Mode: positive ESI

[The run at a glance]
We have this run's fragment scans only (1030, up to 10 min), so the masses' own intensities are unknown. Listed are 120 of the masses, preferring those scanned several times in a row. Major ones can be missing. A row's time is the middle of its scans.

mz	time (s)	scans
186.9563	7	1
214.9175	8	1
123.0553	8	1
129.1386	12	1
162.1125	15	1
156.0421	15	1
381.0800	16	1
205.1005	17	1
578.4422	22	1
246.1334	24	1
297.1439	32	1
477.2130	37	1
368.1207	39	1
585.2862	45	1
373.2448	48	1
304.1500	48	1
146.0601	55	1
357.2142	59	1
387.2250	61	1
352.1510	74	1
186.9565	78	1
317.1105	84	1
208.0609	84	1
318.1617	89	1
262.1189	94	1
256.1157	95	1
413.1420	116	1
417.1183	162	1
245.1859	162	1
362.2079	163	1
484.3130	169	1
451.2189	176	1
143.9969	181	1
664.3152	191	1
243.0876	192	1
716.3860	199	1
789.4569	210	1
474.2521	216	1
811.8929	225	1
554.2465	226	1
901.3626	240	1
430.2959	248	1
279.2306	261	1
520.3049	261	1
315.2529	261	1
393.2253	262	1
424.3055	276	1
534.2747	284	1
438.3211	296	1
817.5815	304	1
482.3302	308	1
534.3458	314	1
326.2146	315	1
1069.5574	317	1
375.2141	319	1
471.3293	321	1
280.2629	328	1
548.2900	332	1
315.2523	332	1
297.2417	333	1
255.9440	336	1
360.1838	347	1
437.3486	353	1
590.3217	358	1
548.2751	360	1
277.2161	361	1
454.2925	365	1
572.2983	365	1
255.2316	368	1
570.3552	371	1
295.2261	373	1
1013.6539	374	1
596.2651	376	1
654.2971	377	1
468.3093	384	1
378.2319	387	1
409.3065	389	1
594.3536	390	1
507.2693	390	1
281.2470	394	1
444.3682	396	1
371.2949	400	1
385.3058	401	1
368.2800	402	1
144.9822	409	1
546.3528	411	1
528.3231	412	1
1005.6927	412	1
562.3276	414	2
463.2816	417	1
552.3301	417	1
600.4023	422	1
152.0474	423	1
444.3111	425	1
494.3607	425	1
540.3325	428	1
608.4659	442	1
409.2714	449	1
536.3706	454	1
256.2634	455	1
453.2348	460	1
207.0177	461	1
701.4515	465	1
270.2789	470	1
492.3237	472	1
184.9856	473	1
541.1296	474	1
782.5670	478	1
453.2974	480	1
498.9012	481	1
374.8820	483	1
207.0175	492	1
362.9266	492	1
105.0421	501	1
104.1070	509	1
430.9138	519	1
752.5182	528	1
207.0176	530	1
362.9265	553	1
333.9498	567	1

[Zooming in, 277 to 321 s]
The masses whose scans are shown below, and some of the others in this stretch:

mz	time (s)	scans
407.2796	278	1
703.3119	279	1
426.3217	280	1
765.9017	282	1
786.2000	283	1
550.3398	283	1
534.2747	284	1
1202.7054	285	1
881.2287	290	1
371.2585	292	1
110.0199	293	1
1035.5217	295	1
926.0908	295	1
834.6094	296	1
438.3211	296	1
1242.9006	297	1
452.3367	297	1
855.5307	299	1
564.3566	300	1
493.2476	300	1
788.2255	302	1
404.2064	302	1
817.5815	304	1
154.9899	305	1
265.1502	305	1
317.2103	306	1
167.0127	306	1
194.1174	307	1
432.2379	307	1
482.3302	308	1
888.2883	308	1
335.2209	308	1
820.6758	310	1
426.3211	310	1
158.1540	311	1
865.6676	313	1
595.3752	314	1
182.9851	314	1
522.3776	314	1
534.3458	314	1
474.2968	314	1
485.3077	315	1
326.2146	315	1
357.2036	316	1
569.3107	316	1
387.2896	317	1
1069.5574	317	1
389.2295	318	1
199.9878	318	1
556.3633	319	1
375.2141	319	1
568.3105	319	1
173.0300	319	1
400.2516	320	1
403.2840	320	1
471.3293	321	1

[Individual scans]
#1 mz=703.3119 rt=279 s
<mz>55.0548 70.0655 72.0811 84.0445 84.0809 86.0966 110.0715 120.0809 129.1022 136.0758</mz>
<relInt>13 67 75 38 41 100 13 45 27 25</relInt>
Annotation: Small ions: 136.0758 C8H10NO+, 129.1022 C6H13N2O+, 120.0809 C8H10N+, 110.0715 C5H8N3+, 86.0966 C5H12N+, 84.0809 C5H10N+, 84.0445 C4H6NO+, 72.0811 C4H10N+, 70.0655 C4H8N+, 55.0548 C4H7+. Possible markers: 136.0758 (tyrosine immonium), 120.0809 (phenylalanine immonium), 86.0966 (leucine or isoleucine immonium). Candidate ion formulas, none certain: C28H51N2O18+, score 0.19. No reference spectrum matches.

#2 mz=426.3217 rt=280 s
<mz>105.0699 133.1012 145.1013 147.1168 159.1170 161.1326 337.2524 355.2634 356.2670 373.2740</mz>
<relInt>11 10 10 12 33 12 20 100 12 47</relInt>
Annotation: [M+NH4]+ of C24H40O5, probably Muricholic acid, CC(CCC(=O)O)C1CCC2C3C(O)C(O)C4CC(O)CCC4(C)C3CCC12C. Likely class: Steroids and steroid derivatives.
Assigned peaks: 373.2740: C24H37O3+ (loss of 2 H2O + NH3); 355.2634: C24H35O2+; 337.2524: C24H33O+; 161.1326: C12H17+; 159.1170: C12H15+; 147.1168: C11H15+; 145.1013: C11H13+; 133.1012: C10H13+; 105.0699: C8H9+
Candidates for C24H40O5 [M+NH4]+, with the chance of each: Muricholic acid, CC(CCC(=O)O)C1CCC2C3C(O)C(O)C4CC(O)CCC4(C)C3CCC12C (0.73); CC(CCC(=O)O)C1CCC2C3C(O)CC4CC(O)CCC4(C)C3C(O)CC12C (0.05); not listed (0.22)

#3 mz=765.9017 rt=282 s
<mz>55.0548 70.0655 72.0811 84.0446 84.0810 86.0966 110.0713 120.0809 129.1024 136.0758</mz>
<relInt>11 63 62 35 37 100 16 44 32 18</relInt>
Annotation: Small ions: 136.0758 C8H10NO+, 129.1024 C6H13N2O+, 120.0809 C8H10N+, 110.0713 C5H8N3+, 86.0966 C5H12N+, 84.0810 C5H10N+, 84.0446 C4H6NO+, 72.0811 C4H10N+, 70.0655 C4H8N+, 55.0548 C4H7+. Possible markers: 136.0758 (tyrosine immonium), 120.0809 (phenylalanine immonium), 110.0713 (histidine immonium). No formula scored well. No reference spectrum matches.

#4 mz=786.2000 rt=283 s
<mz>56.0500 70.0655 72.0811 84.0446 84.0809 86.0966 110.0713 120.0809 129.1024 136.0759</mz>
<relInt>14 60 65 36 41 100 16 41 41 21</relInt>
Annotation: Small ions: 136.0759 C8H10NO+, 129.1024 C6H13N2O+, 120.0809 C8H10N+, 110.0713 C5H8N3+, 86.0966 C5H12N+, 84.0809 C5H10N+, 84.0446 C4H6NO+, 72.0811 C4H10N+, 70.0655 C4H8N+, 56.0500 C3H6N+. Possible markers: 136.0759 (tyrosine immonium), 120.0809 (phenylalanine immonium), 110.0713 (histidine immonium). No formula scored well. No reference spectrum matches.

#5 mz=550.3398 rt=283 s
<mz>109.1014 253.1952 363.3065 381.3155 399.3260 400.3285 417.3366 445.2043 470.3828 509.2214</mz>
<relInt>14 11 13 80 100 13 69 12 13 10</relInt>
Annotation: Ion C27H52NO8S+, likely [M+NH4]+ of C27H48O8S; structure open.

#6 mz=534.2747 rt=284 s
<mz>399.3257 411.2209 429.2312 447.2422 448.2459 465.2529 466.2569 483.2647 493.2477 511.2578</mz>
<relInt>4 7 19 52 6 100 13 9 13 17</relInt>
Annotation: No formula scored well. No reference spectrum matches.

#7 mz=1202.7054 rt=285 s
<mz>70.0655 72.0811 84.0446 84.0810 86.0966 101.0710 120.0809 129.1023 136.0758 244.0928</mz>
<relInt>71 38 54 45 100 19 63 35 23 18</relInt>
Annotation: Small ions: 136.0758 C8H10NO+, 129.1023 C6H13N2O+, 120.0809 C8H10N+, 101.0710 C4H9N2O+, 86.0966 C5H12N+, 84.0810 C5H10N+, 84.0446 C4H6NO+, 72.0811 C4H10N+, 70.0655 C4H8N+. Possible markers: 136.0758 (tyrosine immonium), 120.0809 (phenylalanine immonium), 86.0966 (leucine or isoleucine immonium). No formula scored well. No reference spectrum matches.

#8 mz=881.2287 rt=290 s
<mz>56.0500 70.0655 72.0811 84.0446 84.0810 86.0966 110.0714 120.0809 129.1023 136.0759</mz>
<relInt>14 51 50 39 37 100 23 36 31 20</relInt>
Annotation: Small ions: 136.0759 C8H10NO+, 129.1023 C6H13N2O+, 120.0809 C8H10N+, 110.0714 C5H8N3+, 86.0966 C5H12N+, 84.0810 C5H10N+, 84.0446 C4H6NO+, 72.0811 C4H10N+, 70.0655 C4H8N+, 56.0500 C3H6N+. Possible markers: 136.0759 (tyrosine immonium), 120.0809 (phenylalanine immonium), 110.0714 (histidine immonium). No formula scored well. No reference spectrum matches.

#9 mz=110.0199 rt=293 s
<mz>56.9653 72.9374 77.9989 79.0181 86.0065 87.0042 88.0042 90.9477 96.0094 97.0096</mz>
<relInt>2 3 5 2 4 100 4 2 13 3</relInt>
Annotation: Reads as inorganic or metal-containing ion. This scan alone may not settle the call.

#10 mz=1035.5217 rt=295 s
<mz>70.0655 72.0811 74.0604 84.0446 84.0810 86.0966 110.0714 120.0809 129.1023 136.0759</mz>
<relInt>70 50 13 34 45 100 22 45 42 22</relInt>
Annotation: Small ions: 136.0759 C8H10NO+, 129.1023 C6H13N2O+, 120.0809 C8H10N+, 110.0714 C5H8N3+, 86.0966 C5H12N+, 84.0810 C5H10N+, 84.0446 C4H6NO+, 74.0604 C3H8NO+, 72.0811 C4H10N+, 70.0655 C4H8N+. Possible markers: 136.0759 (tyrosine immonium), 120.0809 (phenylalanine immonium), 110.0714 (histidine immonium). No formula scored well. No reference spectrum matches.

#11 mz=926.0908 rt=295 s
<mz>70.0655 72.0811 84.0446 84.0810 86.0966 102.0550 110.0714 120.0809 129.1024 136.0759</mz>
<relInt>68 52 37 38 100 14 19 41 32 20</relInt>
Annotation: Small ions: 136.0759 C8H10NO+, 129.1024 C6H13N2O+, 120.0809 C8H10N+, 110.0714 C5H8N3+, 102.0550 C4H8NO2+, 86.0966 C5H12N+, 84.0810 C5H10N+, 84.0446 C4H6NO+, 72.0811 C4H10N+, 70.0655 C4H8N+. Possible markers: 136.0759 (tyrosine immonium), 120.0809 (phenylalanine immonium), 110.0714 (histidine immonium). No formula scored well. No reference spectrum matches.

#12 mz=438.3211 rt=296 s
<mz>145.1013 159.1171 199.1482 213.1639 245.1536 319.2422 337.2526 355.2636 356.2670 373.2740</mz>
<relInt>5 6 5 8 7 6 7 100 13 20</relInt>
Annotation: Best ion formula, uncertain: C25H44NO5+.
Assigned peaks: 373.2740: C24H37O3+; 355.2636: C24H35O2+; 337.2526: C24H33O+; 319.2422: C24H31+; 213.1639: C16H21+; 199.1482: C15H19+; 159.1171: C12H15+; 145.1013: C11H13+

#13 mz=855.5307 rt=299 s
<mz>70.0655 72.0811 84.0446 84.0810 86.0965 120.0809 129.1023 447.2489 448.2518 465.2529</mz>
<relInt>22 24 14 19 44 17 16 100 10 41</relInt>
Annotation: Small ions: 129.1023 C6H13N2O+, 120.0809 C8H10N+, 86.0965 C5H12N+, 84.0810 C5H10N+, 84.0446 C4H6NO+, 72.0811 C4H10N+, 70.0655 C4H8N+. Possible markers: 120.0809 (phenylalanine immonium), 86.0965 (leucine or isoleucine immonium), 84.0810 (lysine or pipecolate immonium). No formula scored well. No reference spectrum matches.

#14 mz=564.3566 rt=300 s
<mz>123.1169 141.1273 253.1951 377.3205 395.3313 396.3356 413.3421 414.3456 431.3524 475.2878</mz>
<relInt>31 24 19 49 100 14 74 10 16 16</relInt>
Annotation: Ion C28H54NO8S+, likely [M+NH4]+ of C28H50O8S; structure open.

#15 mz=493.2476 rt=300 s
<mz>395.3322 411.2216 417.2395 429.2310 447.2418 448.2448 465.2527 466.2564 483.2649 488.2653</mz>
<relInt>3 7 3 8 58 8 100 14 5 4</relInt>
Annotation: Precursor loses CO to 465.2527, CH2O2 to 447.2418. Candidate ion formulas, none certain: C24H37N4O5S+, score 0.35. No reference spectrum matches.

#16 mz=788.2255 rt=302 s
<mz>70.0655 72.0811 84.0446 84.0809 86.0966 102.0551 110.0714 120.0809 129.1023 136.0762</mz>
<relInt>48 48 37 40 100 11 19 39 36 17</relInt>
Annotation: Small ions: 136.0762 C8H10NO+, 129.1023 C6H13N2O+, 120.0809 C8H10N+, 110.0714 C5H8N3+, 102.0551 C4H8NO2+, 86.0966 C5H12N+, 84.0809 C5H10N+, 84.0446 C4H6NO+, 72.0811 C4H10N+, 70.0655 C4H8N+. Possible markers: 136.0762 (tyrosine immonium), 120.0809 (phenylalanine immonium), 110.0714 (histidine immonium). No formula scored well. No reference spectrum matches.

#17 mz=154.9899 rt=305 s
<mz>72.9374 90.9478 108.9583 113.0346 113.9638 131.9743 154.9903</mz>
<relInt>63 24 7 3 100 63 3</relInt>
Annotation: Reads as inorganic or metal-containing ion.

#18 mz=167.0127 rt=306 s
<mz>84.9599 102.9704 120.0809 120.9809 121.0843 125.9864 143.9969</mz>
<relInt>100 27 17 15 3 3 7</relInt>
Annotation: Probably not a sample metabolite as such: calcium adduct ion, CaC5H7N2O2+.

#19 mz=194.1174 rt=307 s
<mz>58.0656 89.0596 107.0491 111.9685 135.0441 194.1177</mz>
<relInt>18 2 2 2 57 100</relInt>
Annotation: [M]+ of C11H16NO2; best candidate, uncertain: (4-carboxyphenyl)methyl-trimethylazanium, C[N+](C)(C)Cc1ccc(C(=O)O)cc1.
Assigned peaks: 194.1177: precursor; 135.0441: C8H7O2+ (loss of C3H9N); 107.0491: C7H7O+ (loss of C4H9NO); 58.0656: C3H8N+
Candidates for C11H16NO2 [M]+, with the chance of each: (4-carboxyphenyl)methyl-trimethylazanium, C[N+](C)(C)Cc1ccc(C(=O)O)cc1 (0.58); (3-carboxyphenyl)methyl-trimethylazanium, C[N+](C)(C)Cc1cccc(C(=O)O)c1 (0.06); not listed (0.36)

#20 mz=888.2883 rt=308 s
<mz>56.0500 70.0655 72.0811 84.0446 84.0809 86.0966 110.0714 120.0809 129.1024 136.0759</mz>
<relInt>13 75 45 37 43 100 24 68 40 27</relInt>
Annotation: Small ions: 136.0759 C8H10NO+, 129.1024 C6H13N2O+, 120.0809 C8H10N+, 110.0714 C5H8N3+, 86.0966 C5H12N+, 84.0809 C5H10N+, 84.0446 C4H6NO+, 72.0811 C4H10N+, 70.0655 C4H8N+, 56.0500 C3H6N+. Possible markers: 136.0759 (tyrosine immonium), 120.0809 (phenylalanine immonium), 110.0714 (histidine immonium). No formula scored well. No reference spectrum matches.

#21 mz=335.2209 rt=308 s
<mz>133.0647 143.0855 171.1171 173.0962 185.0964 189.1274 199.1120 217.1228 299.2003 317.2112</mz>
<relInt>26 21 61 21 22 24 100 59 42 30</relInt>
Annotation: Ion formula C20H31O4+; adduct and structure open.
Assigned peaks: 317.2112: C20H29O3+ (loss of H2O); 299.2003: C20H27O2+ (loss of 2 H2O); 217.1228: C14H17O2+; 189.1274: C13H17O+; 173.0962: C12H13O+; 171.1171: C13H15+; 143.0855: C11H11+; 133.0647: C9H9O+

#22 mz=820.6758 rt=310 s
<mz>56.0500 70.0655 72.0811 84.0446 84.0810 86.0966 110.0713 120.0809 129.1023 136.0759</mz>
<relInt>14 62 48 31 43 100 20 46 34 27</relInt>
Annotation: Small ions: 136.0759 C8H10NO+, 129.1023 C6H13N2O+, 120.0809 C8H10N+, 110.0713 C5H8N3+, 86.0966 C5H12N+, 84.0810 C5H10N+, 84.0446 C4H6NO+, 72.0811 C4H10N+, 70.0655 C4H8N+, 56.0500 C3H6N+. Possible markers: 136.0759 (tyrosine immonium), 120.0809 (phenylalanine immonium), 110.0713 (histidine immonium). No formula scored well. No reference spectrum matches.

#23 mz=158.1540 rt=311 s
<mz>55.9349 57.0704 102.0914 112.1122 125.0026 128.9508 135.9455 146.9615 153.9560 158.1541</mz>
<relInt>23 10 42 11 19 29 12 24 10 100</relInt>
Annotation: Ion C9H20NO+, likely [M+H]+ of C9H19NO; structure open.

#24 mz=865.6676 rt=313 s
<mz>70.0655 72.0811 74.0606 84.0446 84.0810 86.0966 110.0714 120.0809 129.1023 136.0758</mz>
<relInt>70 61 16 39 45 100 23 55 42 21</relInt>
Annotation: Small ions: 136.0758 C8H10NO+, 129.1023 C6H13N2O+, 120.0809 C8H10N+, 110.0714 C5H8N3+, 86.0966 C5H12N+, 84.0810 C5H10N+, 84.0446 C4H6NO+, 74.0606 C3H8NO+, 72.0811 C4H10N+, 70.0655 C4H8N+. Possible markers: 136.0758 (tyrosine immonium), 120.0809 (phenylalanine immonium), 110.0714 (histidine immonium). No formula scored well. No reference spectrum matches.

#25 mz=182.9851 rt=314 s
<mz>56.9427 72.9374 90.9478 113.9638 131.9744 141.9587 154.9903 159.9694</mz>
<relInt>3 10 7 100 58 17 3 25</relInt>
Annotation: Reads as inorganic or metal-containing ion.

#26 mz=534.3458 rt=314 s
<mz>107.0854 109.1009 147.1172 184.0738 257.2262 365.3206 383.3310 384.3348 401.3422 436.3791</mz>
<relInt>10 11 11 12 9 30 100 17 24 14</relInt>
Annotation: Ion formula C27H52NO7S+; adduct and structure open. This scan alone may not settle the call.

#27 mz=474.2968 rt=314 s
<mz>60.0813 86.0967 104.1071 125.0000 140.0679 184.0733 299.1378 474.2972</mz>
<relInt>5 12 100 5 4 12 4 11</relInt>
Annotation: Best ion formula, uncertain: C24H45NO6P+. Likely class: Glycerophospholipids.
Assigned peaks: 474.2972: precursor; 184.0733: C5H15NO4P+; 125.0000: C2H6O4P+; 104.1071: C5H14NO+; 86.0967: C5H12N+; 60.0813: C3H10N+

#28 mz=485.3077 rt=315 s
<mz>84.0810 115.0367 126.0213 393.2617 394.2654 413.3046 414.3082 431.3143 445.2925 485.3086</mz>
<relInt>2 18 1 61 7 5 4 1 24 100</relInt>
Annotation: Best ion formula, uncertain: C24H46NaO8+. This scan alone may not settle the call.
Assigned peaks: 485.3086: precursor; 393.2617: C21H38NaO5+ (loss of C3H8O3); 115.0367: C3H8NaO3+

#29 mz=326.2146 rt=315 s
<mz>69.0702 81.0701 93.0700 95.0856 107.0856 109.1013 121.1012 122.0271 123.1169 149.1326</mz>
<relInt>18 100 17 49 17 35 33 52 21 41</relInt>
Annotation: [M+H]+ of C18H31NO2S, probably S-farnesylcysteine, CC(C)=CCCC(C)=CCCC(C)=CCSCC(N)C(=O)O. Likely class: Prenol lipids.
Assigned peaks: 149.1326: C11H17+; 123.1169: C9H15+ (*C=C(C)CCC=C(C)C); 122.0271: C3H8NO2S+; 121.1012: C9H13+; 109.1013: C8H13+; 107.0856: C8H11+; 95.0856: C7H11+; 93.0700: C7H9+; 81.0701: C6H9+; 69.0702: C5H9+ (*CC=C(C)C)
Candidates for C18H31NO2S [M+H]+, with the chance of each: S-farnesylcysteine, CC(C)=CCCC(C)=CCCC(C)=CCSCC(N)C(=O)O (0.70); CC(C)=CCCC(C)=CCCC(C)=CCNC(CS)C(=O)O (0.08); not listed (0.22)

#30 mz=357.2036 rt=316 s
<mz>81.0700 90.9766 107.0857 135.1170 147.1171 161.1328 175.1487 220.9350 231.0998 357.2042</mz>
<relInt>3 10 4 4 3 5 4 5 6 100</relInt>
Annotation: Best ion formula, uncertain: C20H30NaO4+. This scan alone may not settle the call.
Assigned peaks: 357.2042: precursor; 231.0998: C12H16NaO3+; 175.1487: C13H19+; 161.1328: C12H17+; 147.1171: C11H15+; 135.1170: C10H15+; 107.0857: C8H11+; 81.0700: C6H9+

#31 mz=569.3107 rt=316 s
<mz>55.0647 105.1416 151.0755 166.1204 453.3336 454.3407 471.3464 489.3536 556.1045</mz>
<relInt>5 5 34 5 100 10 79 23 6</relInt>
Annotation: Ion C28H50NaO8S+, likely [M+Na]+ of C28H50O8S; structure open. Likely class: Steroids and steroid derivatives.
Assigned peaks: 489.3536: C28H50NaO5+ (loss of SO3); 471.3464: C28H48NaO4+ (loss of H2O4S); 151.0755: C9H11O2+

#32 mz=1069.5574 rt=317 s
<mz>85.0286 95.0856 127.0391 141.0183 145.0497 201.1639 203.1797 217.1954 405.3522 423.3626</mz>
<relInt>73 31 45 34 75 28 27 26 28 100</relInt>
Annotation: Small ions: 145.0497 C6H9O4+, 127.0391 C6H7O3+, 95.0856 C7H11+, 85.0286 C4H5O2+. No formula scored well. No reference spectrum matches.

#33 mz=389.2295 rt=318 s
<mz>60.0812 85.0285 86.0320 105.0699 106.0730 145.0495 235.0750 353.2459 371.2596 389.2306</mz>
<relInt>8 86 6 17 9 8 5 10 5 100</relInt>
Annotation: [M+Na]+ of C21H34O5; best candidate, uncertain: Cortolone, CC12CCC(O)CC1CCC1C2C(=O)CC2(C)C1CCC2(O)C(O)CO.
Assigned peaks: 389.2306: precursor; 145.0495: C6H9O4+; 105.0699: C8H9+; 85.0285: C4H5O2+
Candidates for C21H34O5 [M+Na]+, with the chance of each: Cortolone, CC12CCC(O)CC1CCC1C2C(=O)CC2(C)C1CCC2(O)C(O)CO (0.51); not listed (0.49)

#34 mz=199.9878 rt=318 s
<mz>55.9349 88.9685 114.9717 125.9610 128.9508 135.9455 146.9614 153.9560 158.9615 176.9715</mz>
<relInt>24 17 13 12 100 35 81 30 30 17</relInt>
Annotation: Reads as inorganic or metal-containing ion.

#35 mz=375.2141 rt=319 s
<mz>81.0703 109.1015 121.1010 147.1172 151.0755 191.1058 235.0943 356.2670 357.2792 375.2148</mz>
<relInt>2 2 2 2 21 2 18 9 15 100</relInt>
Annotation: Ion C20H32NaO5+, likely [M+Na]+ of C20H32O5; structure open.
Assigned peaks: 375.2148: precursor; 235.0943: C11H16NaO4+; 151.0755: C9H11O2+; 147.1172: C11H15+; 121.1010: C9H13+; 109.1015: C8H13+; 81.0703: C6H9+
Candidates for C20H32O5 [M+Na]+, with the chance of each: Thromboxane A2, CCCCCC(O)C=CC1OC2CC(O2)C1CC=CCCCC(=O)O (0.38); not listed (0.62)

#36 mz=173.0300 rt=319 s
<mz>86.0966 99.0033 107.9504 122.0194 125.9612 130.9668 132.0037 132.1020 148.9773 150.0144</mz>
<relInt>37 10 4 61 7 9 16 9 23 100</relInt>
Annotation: No formula scored well. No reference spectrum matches.

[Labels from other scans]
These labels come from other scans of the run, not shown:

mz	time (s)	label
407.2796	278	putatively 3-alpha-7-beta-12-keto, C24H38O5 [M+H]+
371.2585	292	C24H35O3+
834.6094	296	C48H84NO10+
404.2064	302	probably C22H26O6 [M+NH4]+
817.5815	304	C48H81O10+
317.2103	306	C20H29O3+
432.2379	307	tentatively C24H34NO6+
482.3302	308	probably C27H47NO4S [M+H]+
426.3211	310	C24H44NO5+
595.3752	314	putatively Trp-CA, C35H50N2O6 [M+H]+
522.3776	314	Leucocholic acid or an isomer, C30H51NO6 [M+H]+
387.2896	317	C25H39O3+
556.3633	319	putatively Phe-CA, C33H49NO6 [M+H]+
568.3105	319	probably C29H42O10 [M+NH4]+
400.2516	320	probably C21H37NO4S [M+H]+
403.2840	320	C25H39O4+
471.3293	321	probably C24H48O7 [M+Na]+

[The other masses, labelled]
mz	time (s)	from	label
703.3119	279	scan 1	unassigned
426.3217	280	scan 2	likely Muricholic acid, C24H40O5 [M+NH4]+
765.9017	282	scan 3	unassigned
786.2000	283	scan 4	unassigned
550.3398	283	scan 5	probably C27H48O8S [M+NH4]+
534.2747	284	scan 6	unassigned
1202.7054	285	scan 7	unassigned
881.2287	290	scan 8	unassigned
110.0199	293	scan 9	probably an inorganic or metal-containing ion
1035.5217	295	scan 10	unassigned
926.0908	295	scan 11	unassigned
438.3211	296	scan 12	tentatively C25H44NO5+
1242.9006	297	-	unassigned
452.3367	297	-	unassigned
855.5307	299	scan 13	unassigned
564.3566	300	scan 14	probably C28H50O8S [M+NH4]+
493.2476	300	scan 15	unassigned
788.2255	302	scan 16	unassigned
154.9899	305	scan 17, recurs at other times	probably an inorganic or metal-containing ion (perhaps background, or a peak's tail)
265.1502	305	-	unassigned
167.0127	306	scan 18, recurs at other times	probably a calcium adduct ion (perhaps background, or a peak's tail)
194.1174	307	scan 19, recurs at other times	tentatively (4-carboxyphenyl)methyl-trimethylazanium, C11H16NO2 [M]+, usually a lab contaminant (perhaps background, or a peak's tail)
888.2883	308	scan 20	unassigned
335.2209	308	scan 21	C20H31O4+
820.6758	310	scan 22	unassigned
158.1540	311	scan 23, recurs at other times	probably C9H19NO [M+H]+ (perhaps background, or a peak's tail)
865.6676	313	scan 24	unassigned
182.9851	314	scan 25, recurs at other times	probably an inorganic or metal-containing ion (perhaps background, or a peak's tail)
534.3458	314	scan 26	probably C27H52NO7S+
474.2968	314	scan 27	tentatively C24H45NO6P+
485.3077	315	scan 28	tentatively C24H46NaO8+
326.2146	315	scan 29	likely S-farnesylcysteine, C18H31NO2S [M+H]+
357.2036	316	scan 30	tentatively C20H30NaO4+
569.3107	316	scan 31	probably C28H50O8S [M+Na]+
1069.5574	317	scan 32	unassigned
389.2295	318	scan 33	tentatively Cortolone, C21H34O5 [M+Na]+
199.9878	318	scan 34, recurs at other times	probably an inorganic or metal-containing ion (perhaps background, or a peak's tail)
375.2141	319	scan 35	probably C20H32O5 [M+Na]+
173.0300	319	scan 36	unassigned